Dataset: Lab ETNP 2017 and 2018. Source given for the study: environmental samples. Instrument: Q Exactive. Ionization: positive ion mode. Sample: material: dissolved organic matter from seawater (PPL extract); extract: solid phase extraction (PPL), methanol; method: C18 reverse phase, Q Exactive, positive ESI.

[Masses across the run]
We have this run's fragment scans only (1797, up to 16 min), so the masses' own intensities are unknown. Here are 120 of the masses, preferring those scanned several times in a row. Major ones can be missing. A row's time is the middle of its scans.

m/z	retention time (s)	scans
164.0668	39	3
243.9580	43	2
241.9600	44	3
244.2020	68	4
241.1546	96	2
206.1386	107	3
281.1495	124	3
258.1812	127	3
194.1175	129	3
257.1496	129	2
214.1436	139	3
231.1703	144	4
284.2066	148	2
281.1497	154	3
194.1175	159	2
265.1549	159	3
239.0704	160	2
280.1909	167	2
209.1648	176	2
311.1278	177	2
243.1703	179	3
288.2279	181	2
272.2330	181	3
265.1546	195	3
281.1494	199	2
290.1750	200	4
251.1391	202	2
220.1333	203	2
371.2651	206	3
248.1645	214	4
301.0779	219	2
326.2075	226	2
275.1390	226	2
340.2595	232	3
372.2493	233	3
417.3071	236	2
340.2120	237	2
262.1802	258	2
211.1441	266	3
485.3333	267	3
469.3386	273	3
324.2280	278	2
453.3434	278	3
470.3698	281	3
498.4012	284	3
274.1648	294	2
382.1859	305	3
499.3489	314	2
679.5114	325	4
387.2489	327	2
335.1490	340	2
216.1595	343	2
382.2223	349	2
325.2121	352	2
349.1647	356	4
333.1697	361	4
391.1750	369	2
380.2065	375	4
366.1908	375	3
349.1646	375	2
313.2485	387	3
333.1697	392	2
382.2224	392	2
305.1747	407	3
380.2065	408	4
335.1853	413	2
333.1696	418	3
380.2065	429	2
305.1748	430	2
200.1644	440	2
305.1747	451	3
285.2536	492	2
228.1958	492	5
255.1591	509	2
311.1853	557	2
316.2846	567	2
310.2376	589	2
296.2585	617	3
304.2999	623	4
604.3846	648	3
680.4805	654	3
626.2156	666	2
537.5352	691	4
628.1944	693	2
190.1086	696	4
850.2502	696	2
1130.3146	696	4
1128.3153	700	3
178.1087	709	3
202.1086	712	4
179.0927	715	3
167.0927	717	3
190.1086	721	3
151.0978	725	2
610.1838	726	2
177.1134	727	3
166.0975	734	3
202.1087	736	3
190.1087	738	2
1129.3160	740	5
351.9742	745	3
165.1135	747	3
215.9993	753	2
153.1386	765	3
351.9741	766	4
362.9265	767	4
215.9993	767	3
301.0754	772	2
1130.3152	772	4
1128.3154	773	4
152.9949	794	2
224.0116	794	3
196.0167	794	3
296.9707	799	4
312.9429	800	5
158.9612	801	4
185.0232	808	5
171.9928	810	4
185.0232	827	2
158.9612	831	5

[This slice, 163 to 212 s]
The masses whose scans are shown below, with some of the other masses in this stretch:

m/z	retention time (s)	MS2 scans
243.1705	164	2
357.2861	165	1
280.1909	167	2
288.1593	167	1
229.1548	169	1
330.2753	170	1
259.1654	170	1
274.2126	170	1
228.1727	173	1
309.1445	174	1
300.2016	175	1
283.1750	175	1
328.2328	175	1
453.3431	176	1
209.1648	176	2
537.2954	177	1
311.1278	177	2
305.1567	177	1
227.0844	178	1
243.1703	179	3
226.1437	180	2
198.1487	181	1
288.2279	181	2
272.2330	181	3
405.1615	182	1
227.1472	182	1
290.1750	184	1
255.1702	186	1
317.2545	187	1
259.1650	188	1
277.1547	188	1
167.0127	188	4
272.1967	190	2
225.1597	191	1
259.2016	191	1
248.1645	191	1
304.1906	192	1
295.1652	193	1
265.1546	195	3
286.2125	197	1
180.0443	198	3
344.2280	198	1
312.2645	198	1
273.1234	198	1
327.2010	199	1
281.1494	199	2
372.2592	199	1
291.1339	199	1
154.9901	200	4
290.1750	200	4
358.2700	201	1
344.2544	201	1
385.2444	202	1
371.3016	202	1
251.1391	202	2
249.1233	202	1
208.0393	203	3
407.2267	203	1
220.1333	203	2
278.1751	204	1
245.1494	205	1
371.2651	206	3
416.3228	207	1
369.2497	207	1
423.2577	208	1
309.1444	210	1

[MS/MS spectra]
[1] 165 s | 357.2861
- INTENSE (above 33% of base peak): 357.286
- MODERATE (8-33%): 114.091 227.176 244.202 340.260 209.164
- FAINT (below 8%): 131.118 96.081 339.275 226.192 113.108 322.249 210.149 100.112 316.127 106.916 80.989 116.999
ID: C18H37N4O3+; most likely C18H36N4O3 as [M+H]+. No structure assigned.
Possible structures for C18H36N4O3 [M+H]+ (probability): NCCCCCC(=O)NCCCCCC(=O)NCCCCCC(N)=O (in silico): 21% | something else: 79%
Fragment ions: 96.081 C6H10N+ | 113.108 C6H13N2+ | 114.091 C6H12NO+ | 131.118 C6H15N2O+ | 209.164 C12H21N2O+ loss of C6H16N2O2 | 226.192 C12H24N3O+ loss of C6H13NO2 | 227.176 C12H23N2O2+ loss of C6H14N2O | 244.202 C12H26N3O2+ loss of C6H11NO | 322.249 C18H32N3O2+ loss of H2O + NH3 | 339.275 C18H35N4O2+ loss of H2O | 340.260 C18H34N3O3+ loss of NH3 | 357.286 precursor

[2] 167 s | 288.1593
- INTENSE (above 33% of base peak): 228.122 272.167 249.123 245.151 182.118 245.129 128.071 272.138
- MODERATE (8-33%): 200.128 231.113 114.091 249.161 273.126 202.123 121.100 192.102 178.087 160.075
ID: C17H22NO3+; most likely C17H21NO3 as [M+H]+. No structure assigned.

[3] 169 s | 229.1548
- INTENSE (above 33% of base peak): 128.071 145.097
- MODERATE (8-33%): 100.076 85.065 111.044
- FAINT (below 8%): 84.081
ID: C11H21N2O3+; most likely C11H20N2O3 as [M+H]+. No structure assigned.
Fragment ions: 85.065 C5H9O+ loss of C6H12N2O2 | 100.076 C5H10NO+ loss of C6H11NO2 | 111.044 C6H7O2+ loss of C5H14N2O | 128.071 C6H10NO2+ loss of C5H11NO | 145.097 C6H13N2O2+ loss of C5H8O

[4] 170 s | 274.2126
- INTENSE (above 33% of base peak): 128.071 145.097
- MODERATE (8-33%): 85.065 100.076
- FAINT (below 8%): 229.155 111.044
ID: Tentative composition C13H28N3O3+. This ion alone may not settle the call.
Fragment ions: 85.065 C5H9O+ loss of C8H19N3O2 | 100.076 C5H10NO+ loss of C8H18N2O2 | 111.044 C6H7O2+ | 128.071 C6H10NO2+ loss of C7H18N2O | 145.097 C6H13N2O2+ loss of C7H15NO | 229.155 C11H21N2O3+ loss of C2H7N

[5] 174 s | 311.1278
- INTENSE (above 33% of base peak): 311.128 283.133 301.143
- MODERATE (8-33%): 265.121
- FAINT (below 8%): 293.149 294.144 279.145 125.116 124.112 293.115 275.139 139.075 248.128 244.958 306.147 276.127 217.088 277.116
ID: Ion formula C19H19O4+; adduct and structure open.
Fragment ions: 265.121 C18H17O2+ loss of CH2O2 | 283.133 C18H19O3+ loss of CO | 311.128 precursor

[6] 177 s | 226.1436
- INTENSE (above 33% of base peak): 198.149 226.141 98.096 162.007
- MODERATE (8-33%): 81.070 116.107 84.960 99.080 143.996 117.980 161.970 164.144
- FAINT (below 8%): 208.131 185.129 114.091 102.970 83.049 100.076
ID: Ion formula C12H20NO3+; adduct and structure open.
Fragment ions: 81.070 C6H9+ loss of C6H11NO3 | 83.049 C5H7O+ loss of C7H13NO2 | 98.096 C6H12N+ loss of C6H8O3 | 99.080 C6H11O+ loss of C6H9NO2 | 100.076 C5H10NO+ loss of C7H10O2 | 114.091 C6H12NO+ loss of C6H8O2 | 116.107 C6H14NO+ loss of C6H6O2 | 164.144 C11H18N+ loss of CH2O3 | 198.149 C11H20NO2+ loss of CO | 226.141 precursor

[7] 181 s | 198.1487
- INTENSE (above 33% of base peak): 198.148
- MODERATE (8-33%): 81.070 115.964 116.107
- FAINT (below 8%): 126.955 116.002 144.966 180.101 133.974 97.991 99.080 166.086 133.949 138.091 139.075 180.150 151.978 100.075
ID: Ion formula C11H20NO2+; adduct and structure open.

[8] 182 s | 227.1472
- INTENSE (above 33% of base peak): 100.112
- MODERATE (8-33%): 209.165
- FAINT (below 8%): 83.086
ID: Ion formula C12H20NO3+; adduct and structure open. The selected precursor is its M+1 isotope peak.

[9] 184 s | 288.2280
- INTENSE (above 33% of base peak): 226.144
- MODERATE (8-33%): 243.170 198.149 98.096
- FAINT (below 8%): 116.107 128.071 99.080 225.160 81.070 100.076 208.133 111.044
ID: Mass differences fit C2H7N to 243.170. Ranked ion formulas (unconfirmed): C14H30N3O3+, score 0.56. The first would be C14H29N3O3 as [M+H]+. Assuming C14H30N3O3+: assigned ions: 243.170 C12H23N2O3+, 225.160 C12H21N2O2+, 198.149 C11H20NO2+, 128.071 C6H10NO2+, 116.107 C6H14NO+, 99.080 C6H11O+, 98.096 C6H12N+. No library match.

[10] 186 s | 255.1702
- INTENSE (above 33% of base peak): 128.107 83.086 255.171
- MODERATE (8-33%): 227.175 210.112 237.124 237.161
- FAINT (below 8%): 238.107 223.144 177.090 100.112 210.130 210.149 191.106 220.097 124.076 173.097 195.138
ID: Ion formula C13H23N2O3+; adduct and structure open.
Fragment ions: 83.086 C6H11+ loss of C7H12N2O3 | 100.112 C6H14N+ loss of C7H9NO3 | 128.107 C7H14NO+ loss of C6H9NO2 | 177.090 C11H13O2+ | 210.112 C11H16NO3+ loss of C2H7N | 210.149 C12H20NO2+ loss of CH3NO | 223.144 C12H19N2O2+ loss of CH4O | 227.175 C12H23N2O2+ loss of CO | 237.161 C13H21N2O2+ loss of H2O | 255.171 precursor

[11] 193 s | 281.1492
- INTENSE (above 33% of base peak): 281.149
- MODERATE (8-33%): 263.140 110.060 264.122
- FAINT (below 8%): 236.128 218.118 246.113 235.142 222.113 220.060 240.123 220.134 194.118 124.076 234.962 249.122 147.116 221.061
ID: Tentative composition C14H21N2O4+.
Fragment ions: 110.060 C6H8NO+ loss of C8H13NO3 | 124.076 C7H10NO+ loss of C7H11NO3 | 147.116 C11H15+ loss of C3H6N2O4 | 194.118 C11H16NO2+ loss of C3H5NO2 | 218.118 C13H16NO2+ loss of CH5NO2 | 220.134 C13H18NO2+ loss of CH3NO2 | 222.113 C12H16NO3+ loss of C2H5NO | 236.128 C13H18NO3+ loss of CH3NO | 240.123 C12H18NO4+ loss of C2H3N | 246.113 C14H16NO3+ loss of H2O + NH3 | 263.140 C14H19N2O3+ loss of H2O | 281.149 precursor

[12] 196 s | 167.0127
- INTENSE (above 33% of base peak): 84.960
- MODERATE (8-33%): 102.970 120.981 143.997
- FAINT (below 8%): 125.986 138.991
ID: Likely inorganic or metal-containing ion.

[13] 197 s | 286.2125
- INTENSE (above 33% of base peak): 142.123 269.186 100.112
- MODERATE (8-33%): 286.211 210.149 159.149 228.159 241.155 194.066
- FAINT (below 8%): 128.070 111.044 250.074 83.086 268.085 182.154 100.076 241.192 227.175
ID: C14H28N3O3+; most likely C14H27N3O3 as [M+H]+. No structure assigned.
Possible structures for C14H27N3O3 [M+H]+ (probability): CC(=O)NCCCCCCNC(=O)CCCCC(N)=O (in silico): 19% | something else: 81%
Fragment ions: 83.086 C6H11+ | 100.112 C6H14N+ loss of C8H14N2O3 | 111.044 C6H7O2+ loss of C8H21N3O | 128.070 C6H10NO2+ loss of C8H18N2O | 142.123 C8H16NO+ loss of C6H12N2O2 | 159.149 C8H19N2O+ loss of C6H9NO2 | 182.154 C11H20NO+ loss of C3H8N2O2 | 210.149 C12H20NO2+ loss of C2H8N2O | 228.159 C12H22NO3+ loss of C2H6N2 | 241.155 C12H21N2O3+ loss of C2H7N | 269.186 C14H25N2O3+ loss of NH3 | 286.211 precursor

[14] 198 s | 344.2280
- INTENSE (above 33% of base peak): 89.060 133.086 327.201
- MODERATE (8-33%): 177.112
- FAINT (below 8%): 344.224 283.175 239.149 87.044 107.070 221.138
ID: Best structure, with high confidence: heptaethylene glycol, OCCOCCOCCOCCOCCOCCOCCO (C14H30O8, [M+NH4]+). Class: Organooxygen compounds.
Possible structures for C14H30O8 [M+NH4]+ (probability): heptaethylene glycol, OCCOCCOCCOCCOCCOCCOCCO: 96% | something else: 4%
Fragment ions: 89.060 C4H9O2+ from *CCOCCO | 133.086 C6H13O3+ from *CCOCCOCCO | 177.112 C8H17O4+ from *CCOCCOCCOCCO | 327.201 C14H31O8+ loss of NH3

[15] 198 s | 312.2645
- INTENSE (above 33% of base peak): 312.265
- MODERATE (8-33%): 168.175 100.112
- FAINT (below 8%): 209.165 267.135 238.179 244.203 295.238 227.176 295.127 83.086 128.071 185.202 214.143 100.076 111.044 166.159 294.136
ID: Ion formula C17H34N3O2+; adduct and structure open.
Fragment ions: 83.086 C6H11+ | 100.076 C5H10NO+ | 100.112 C6H14N+ | 111.044 C6H7O2+ | 128.071 C6H10NO2+ loss of C11H24N2 | 166.159 C11H20N+ loss of C6H14N2O2 | 168.175 C11H22N+ loss of C6H12N2O2 | 185.202 C11H25N2+ loss of C6H9NO2 | 209.165 C12H21N2O+ loss of C5H13NO | 227.176 C12H23N2O2+ loss of C5H11N | 238.179 C14H24NO2+ loss of C3H10N2 | 244.203 C12H26N3O2+ loss of C5H8 | 295.238 C17H31N2O2+ loss of NH3 | 312.265 precursor

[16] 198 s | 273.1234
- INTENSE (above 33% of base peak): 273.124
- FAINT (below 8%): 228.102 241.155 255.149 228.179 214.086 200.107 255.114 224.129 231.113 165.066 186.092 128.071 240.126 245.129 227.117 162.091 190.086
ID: Ion formula C15H17N2O3+; adduct and structure open.
Fragment ions: 128.071 C6H10NO2+ loss of C9H7NO | 162.091 C10H12NO+ loss of C5H5NO2 | 165.066 C8H9N2O2+ loss of C7H8O | 186.092 C12H12NO+ loss of C3H5NO2 | 190.086 C11H12NO2+ loss of C4H5NO | 200.107 C13H14NO+ loss of C2H3NO2 | 214.086 C13H12NO2+ loss of C2H5NO | 227.117 C14H15N2O+ loss of CH2O2 | 228.102 C14H14NO2+ loss of CH3NO | 231.113 C13H15N2O2+ loss of C2H2O | 245.129 C14H17N2O2+ loss of CO | 255.114 C15H15N2O2+ loss of H2O | 273.124 precursor

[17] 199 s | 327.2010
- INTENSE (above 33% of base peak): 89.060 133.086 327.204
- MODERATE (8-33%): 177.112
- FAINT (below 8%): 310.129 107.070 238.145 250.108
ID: Elutes with scan 14, and together they fit one molecule, C14H30O8, as [M+NH4]+ there and [M+H]+ here. [M+H]+ of C14H30O8; a weak lead is heptaethylene glycol, OCCOCCOCCOCCOCCOCCOCCO or something close to it.
Possible structures for C14H30O8 [M+H]+ (probability): heptaethylene glycol, OCCOCCOCCOCCOCCOCCOCCO: 13% | something else: 87%
Fragment ions: 89.060 C4H9O2+ | 133.086 C6H13O3+ loss of C8H18O5 | 177.112 C8H17O4+ loss of C6H14O4 | 327.204 precursor

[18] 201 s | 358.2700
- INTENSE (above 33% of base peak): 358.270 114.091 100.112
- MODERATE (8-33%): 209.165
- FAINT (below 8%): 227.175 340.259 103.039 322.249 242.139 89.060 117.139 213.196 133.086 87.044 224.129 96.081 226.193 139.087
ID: C18H36N3O4+; most likely C18H35N3O4 as [M+H]+. No structure assigned. Class: Fatty Acyls.
Possible structures for C18H35N3O4 [M+H]+ (probability): 6-[6-(6-aminohexanoylamino)hexanoylamino]hexanoic acid, NCCCCCC(=O)NCCCCCC(=O)NCCCCCC(=O)O: 6% | NCCCCCCNC(=O)CCCCC(=O)NCCCCCC(=O)O (in silico): 5% | something else: 89%
Fragment ions: 100.112 C6H14N+ | 103.039 C4H7O3+ | 114.091 C6H12NO+ | 117.139 C6H17N2+ | 209.165 C12H21N2O+ loss of C6H15NO3 | 213.196 C12H25N2O+ loss of C6H11NO3 | 227.175 C12H23N2O2+ loss of C6H13NO2 | 242.139 C12H20NO4+ loss of C6H16N2 | 322.249 C18H32N3O2+ loss of 2 H2O | 340.259 C18H34N3O3+ loss of H2O | 358.270 precursor

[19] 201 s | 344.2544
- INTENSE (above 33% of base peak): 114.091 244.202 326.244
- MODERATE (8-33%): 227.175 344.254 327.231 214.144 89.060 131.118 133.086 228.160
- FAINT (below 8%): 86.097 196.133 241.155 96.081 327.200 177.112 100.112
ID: C17H34N3O4+; most likely C17H33N3O4 as [M+H]+. No structure assigned.
Fragment ions: 86.097 C5H12N+ | 96.081 C6H10N+ | 114.091 C6H12NO+ | 131.118 C6H15N2O+ | 196.133 C11H18NO2+ loss of C6H16N2O2 | 214.144 C11H20NO3+ loss of C6H14N2O | 227.175 C12H23N2O2+ loss of C5H11NO2 | 228.160 C12H22NO3+ loss of C5H12N2O | 241.155 C12H21N2O3+ loss of C5H13NO | 244.202 C12H26N3O2+ loss of C5H8O2 | 326.244 C17H32N3O3+ loss of H2O | 344.254 precursor

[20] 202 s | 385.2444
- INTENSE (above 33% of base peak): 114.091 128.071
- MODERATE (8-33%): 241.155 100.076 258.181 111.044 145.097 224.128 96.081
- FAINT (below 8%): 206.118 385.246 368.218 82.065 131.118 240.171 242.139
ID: C18H33N4O5+; most likely C18H32N4O5 as [M+H]+. No structure assigned.
Fragment ions: 96.081 C6H10N+ | 100.076 C5H10NO+ | 111.044 C6H7O2+ | 114.091 C6H12NO+ | 128.071 C6H10NO2+ | 145.097 C6H13N2O2+ | 206.118 C12H16NO2+ loss of C6H17N3O3 | 224.128 C12H18NO3+ loss of C6H15N3O2 | 241.155 C12H21N2O3+ loss of C6H12N2O2 | 258.181 C12H24N3O3+ loss of C6H9NO2 | 368.218 C18H30N3O5+ loss of NH3 | 385.246 precursor

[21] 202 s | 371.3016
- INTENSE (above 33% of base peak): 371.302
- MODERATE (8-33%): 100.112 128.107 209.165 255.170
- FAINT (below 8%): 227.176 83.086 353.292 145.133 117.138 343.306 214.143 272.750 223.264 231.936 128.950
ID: C19H39N4O3+; most likely C19H38N4O3 as [M+H]+. No structure assigned.
Possible structures for C19H38N4O3 [M+H]+ (probability): NCCCCCCNC(=O)CCCCC(=O)NCCCCCCNC=O (in silico): 17% | something else: 83%
Fragment ions: 83.086 C6H11+ | 100.112 C6H14N+ | 117.138 C6H17N2+ | 128.107 C7H14NO+ | 145.133 C7H17N2O+ | 209.165 C12H21N2O+ loss of C7H18N2O2 | 227.176 C12H23N2O2+ loss of C7H16N2O | 255.170 C13H23N2O3+ loss of C6H16N2 | 343.306 C18H39N4O2+ loss of CO | 353.292 C19H37N4O2+ loss of H2O | 371.302 precursor

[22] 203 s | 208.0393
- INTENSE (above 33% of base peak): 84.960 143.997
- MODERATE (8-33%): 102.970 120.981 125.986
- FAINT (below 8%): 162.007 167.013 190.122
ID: Likely calcium adduct ion: CaC7H10N3O2+.

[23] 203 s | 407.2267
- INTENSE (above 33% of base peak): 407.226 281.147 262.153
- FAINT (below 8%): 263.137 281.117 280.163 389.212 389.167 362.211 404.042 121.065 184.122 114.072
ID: Elutes with scan 20, and together they fit one molecule, C18H32N4O5, as [M+H]+ there and [M+Na]+ here. So this ion is probably C18H32N4NaO5+.
Fragment ions: 262.153 C12H21N3NaO2+ loss of C6H11NO3 | 263.137 C12H20N2NaO3+ loss of C6H12N2O2 | 280.163 C12H23N3NaO3+ loss of C6H9NO2 | 281.147 C12H22N2NaO4+ loss of C6H10N2O | 407.226 precursor

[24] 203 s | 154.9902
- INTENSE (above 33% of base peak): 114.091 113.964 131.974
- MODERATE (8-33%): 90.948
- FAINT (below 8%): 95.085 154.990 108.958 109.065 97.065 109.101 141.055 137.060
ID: Likely iron adduct ion: FeC4H7N2O+.

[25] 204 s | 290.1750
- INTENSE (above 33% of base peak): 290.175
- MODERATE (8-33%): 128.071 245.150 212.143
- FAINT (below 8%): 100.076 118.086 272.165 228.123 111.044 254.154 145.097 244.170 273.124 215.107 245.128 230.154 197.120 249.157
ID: Ion formula C17H24NO3+; adduct and structure open.
Fragment ions: 100.076 C5H10NO+ loss of C12H14O2 | 111.044 C6H7O2+ loss of C11H17NO | 118.086 C5H12NO2+ loss of C12H12O | 128.071 C6H10NO2+ loss of C11H14O | 212.143 C15H18N+ loss of C2H6O3 | 215.107 C14H15O2+ loss of C3H9NO | 230.154 C15H20NO+ loss of C2H4O2 | 244.170 C16H22NO+ loss of CH2O2 | 254.154 C17H20NO+ loss of 2 H2O | 272.165 C17H22NO2+ loss of H2O | 290.175 precursor

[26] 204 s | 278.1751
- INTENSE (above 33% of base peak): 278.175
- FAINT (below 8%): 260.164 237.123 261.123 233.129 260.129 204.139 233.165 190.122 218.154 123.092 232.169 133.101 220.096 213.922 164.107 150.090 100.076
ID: Ion formula C16H24NO3+; adduct and structure open.

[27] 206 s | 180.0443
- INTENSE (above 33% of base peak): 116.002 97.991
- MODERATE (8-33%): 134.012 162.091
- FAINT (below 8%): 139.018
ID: Likely calcium adduct ion: CaC6H10N3O+.

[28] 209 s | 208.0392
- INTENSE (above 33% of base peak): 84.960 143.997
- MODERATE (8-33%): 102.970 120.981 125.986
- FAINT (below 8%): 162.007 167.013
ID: Likely calcium adduct ion: CaC7H10N3O2+.

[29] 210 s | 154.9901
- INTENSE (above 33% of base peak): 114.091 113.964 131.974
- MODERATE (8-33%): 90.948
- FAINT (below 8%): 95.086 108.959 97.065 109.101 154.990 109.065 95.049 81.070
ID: Likely iron adduct ion: FeC4H7N2O+.

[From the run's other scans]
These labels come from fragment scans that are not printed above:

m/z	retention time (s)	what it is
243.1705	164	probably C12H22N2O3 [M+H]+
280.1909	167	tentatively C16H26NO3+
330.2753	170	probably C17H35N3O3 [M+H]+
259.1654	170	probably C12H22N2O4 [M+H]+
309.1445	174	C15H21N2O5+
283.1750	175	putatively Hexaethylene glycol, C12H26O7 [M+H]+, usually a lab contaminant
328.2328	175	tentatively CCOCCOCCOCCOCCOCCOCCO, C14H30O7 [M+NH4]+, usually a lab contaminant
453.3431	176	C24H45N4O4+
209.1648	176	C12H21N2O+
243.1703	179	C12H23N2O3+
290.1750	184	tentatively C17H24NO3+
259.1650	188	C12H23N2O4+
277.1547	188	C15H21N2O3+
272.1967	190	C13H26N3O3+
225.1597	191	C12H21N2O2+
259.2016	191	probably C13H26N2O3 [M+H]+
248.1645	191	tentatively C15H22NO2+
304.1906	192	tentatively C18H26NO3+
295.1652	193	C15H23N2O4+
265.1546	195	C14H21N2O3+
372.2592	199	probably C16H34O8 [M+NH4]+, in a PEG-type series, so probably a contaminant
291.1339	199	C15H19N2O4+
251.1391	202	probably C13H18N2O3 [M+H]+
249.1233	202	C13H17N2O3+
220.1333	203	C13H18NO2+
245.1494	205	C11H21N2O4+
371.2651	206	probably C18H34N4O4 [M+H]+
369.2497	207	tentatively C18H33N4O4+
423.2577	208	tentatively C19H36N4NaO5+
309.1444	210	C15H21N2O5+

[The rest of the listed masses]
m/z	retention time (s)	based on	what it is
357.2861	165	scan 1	probably C18H36N4O3 [M+H]+
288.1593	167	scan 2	probably C17H21NO3 [M+H]+
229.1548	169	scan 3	probably C11H20N2O3 [M+H]+
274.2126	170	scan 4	tentatively C13H28N3O3+
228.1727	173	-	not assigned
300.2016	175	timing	probably [M+NH4]+ of the molecule that gives 283.1750 (putatively Hexaethylene glycol), usually a lab contaminant
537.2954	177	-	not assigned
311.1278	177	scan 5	C19H19O4+
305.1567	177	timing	probably [M+Na]+ of the molecule that gives 283.1750 (putatively Hexaethylene glycol), usually a lab contaminant
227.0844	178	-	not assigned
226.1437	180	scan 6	C12H20NO3+
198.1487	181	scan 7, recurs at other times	probably C11H20NO2+ (perhaps background, or a peak's tail)
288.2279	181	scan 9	not assigned
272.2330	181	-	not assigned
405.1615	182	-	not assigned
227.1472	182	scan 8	perhaps an isotope peak of C12H20NO3+
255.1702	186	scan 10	C13H23N2O3+
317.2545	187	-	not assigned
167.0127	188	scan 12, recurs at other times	probably an inorganic or metal-containing ion (perhaps background, or a peak's tail)
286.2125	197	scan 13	probably C14H27N3O3 [M+H]+
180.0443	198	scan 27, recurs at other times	probably a calcium adduct ion (perhaps background, or a peak's tail)
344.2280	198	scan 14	heptaethylene glycol, C14H30O8 [M+NH4]+, usually a lab contaminant
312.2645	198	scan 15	C17H34N3O2+
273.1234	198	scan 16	C15H17N2O3+
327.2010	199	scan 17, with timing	probably [M+H]+ of the molecule that gives 344.2280 (heptaethylene glycol), usually a lab contaminant
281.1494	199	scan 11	tentatively C14H21N2O4+
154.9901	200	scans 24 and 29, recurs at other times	probably an iron adduct ion (perhaps background, or a peak's tail)
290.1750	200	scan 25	C17H24NO3+
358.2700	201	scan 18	probably C18H35N3O4 [M+H]+
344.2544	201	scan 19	probably C17H33N3O4 [M+H]+
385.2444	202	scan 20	probably C18H32N4O5 [M+H]+
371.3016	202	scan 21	probably C19H38N4O3 [M+H]+
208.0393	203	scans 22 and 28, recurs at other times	probably a calcium adduct ion (perhaps background, or a peak's tail)
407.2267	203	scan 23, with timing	probably [M+Na]+ of the molecule that gives 385.2444 (C18H32N4O5)
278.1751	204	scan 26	probably C16H24NO3+
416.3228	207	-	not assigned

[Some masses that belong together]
- At 175 s, 3 masses probably come from one molecule, putatively Hexaethylene glycol (C12H26O7), usually a lab contaminant: 283.1750 [M+H]+, 305.1567 [M+Na]+ and 300.2016 [M+NH4]+.
- At 198 s, 2 masses probably come from one molecule, heptaethylene glycol (C14H30O8), usually a lab contaminant: 344.2280 [M+NH4]+ and 327.2010 [M+H]+.
- At 202 s, 2 masses probably come from one molecule, C18H32N4O5: 385.2444 [M+H]+ and 407.2267 [M+Na]+.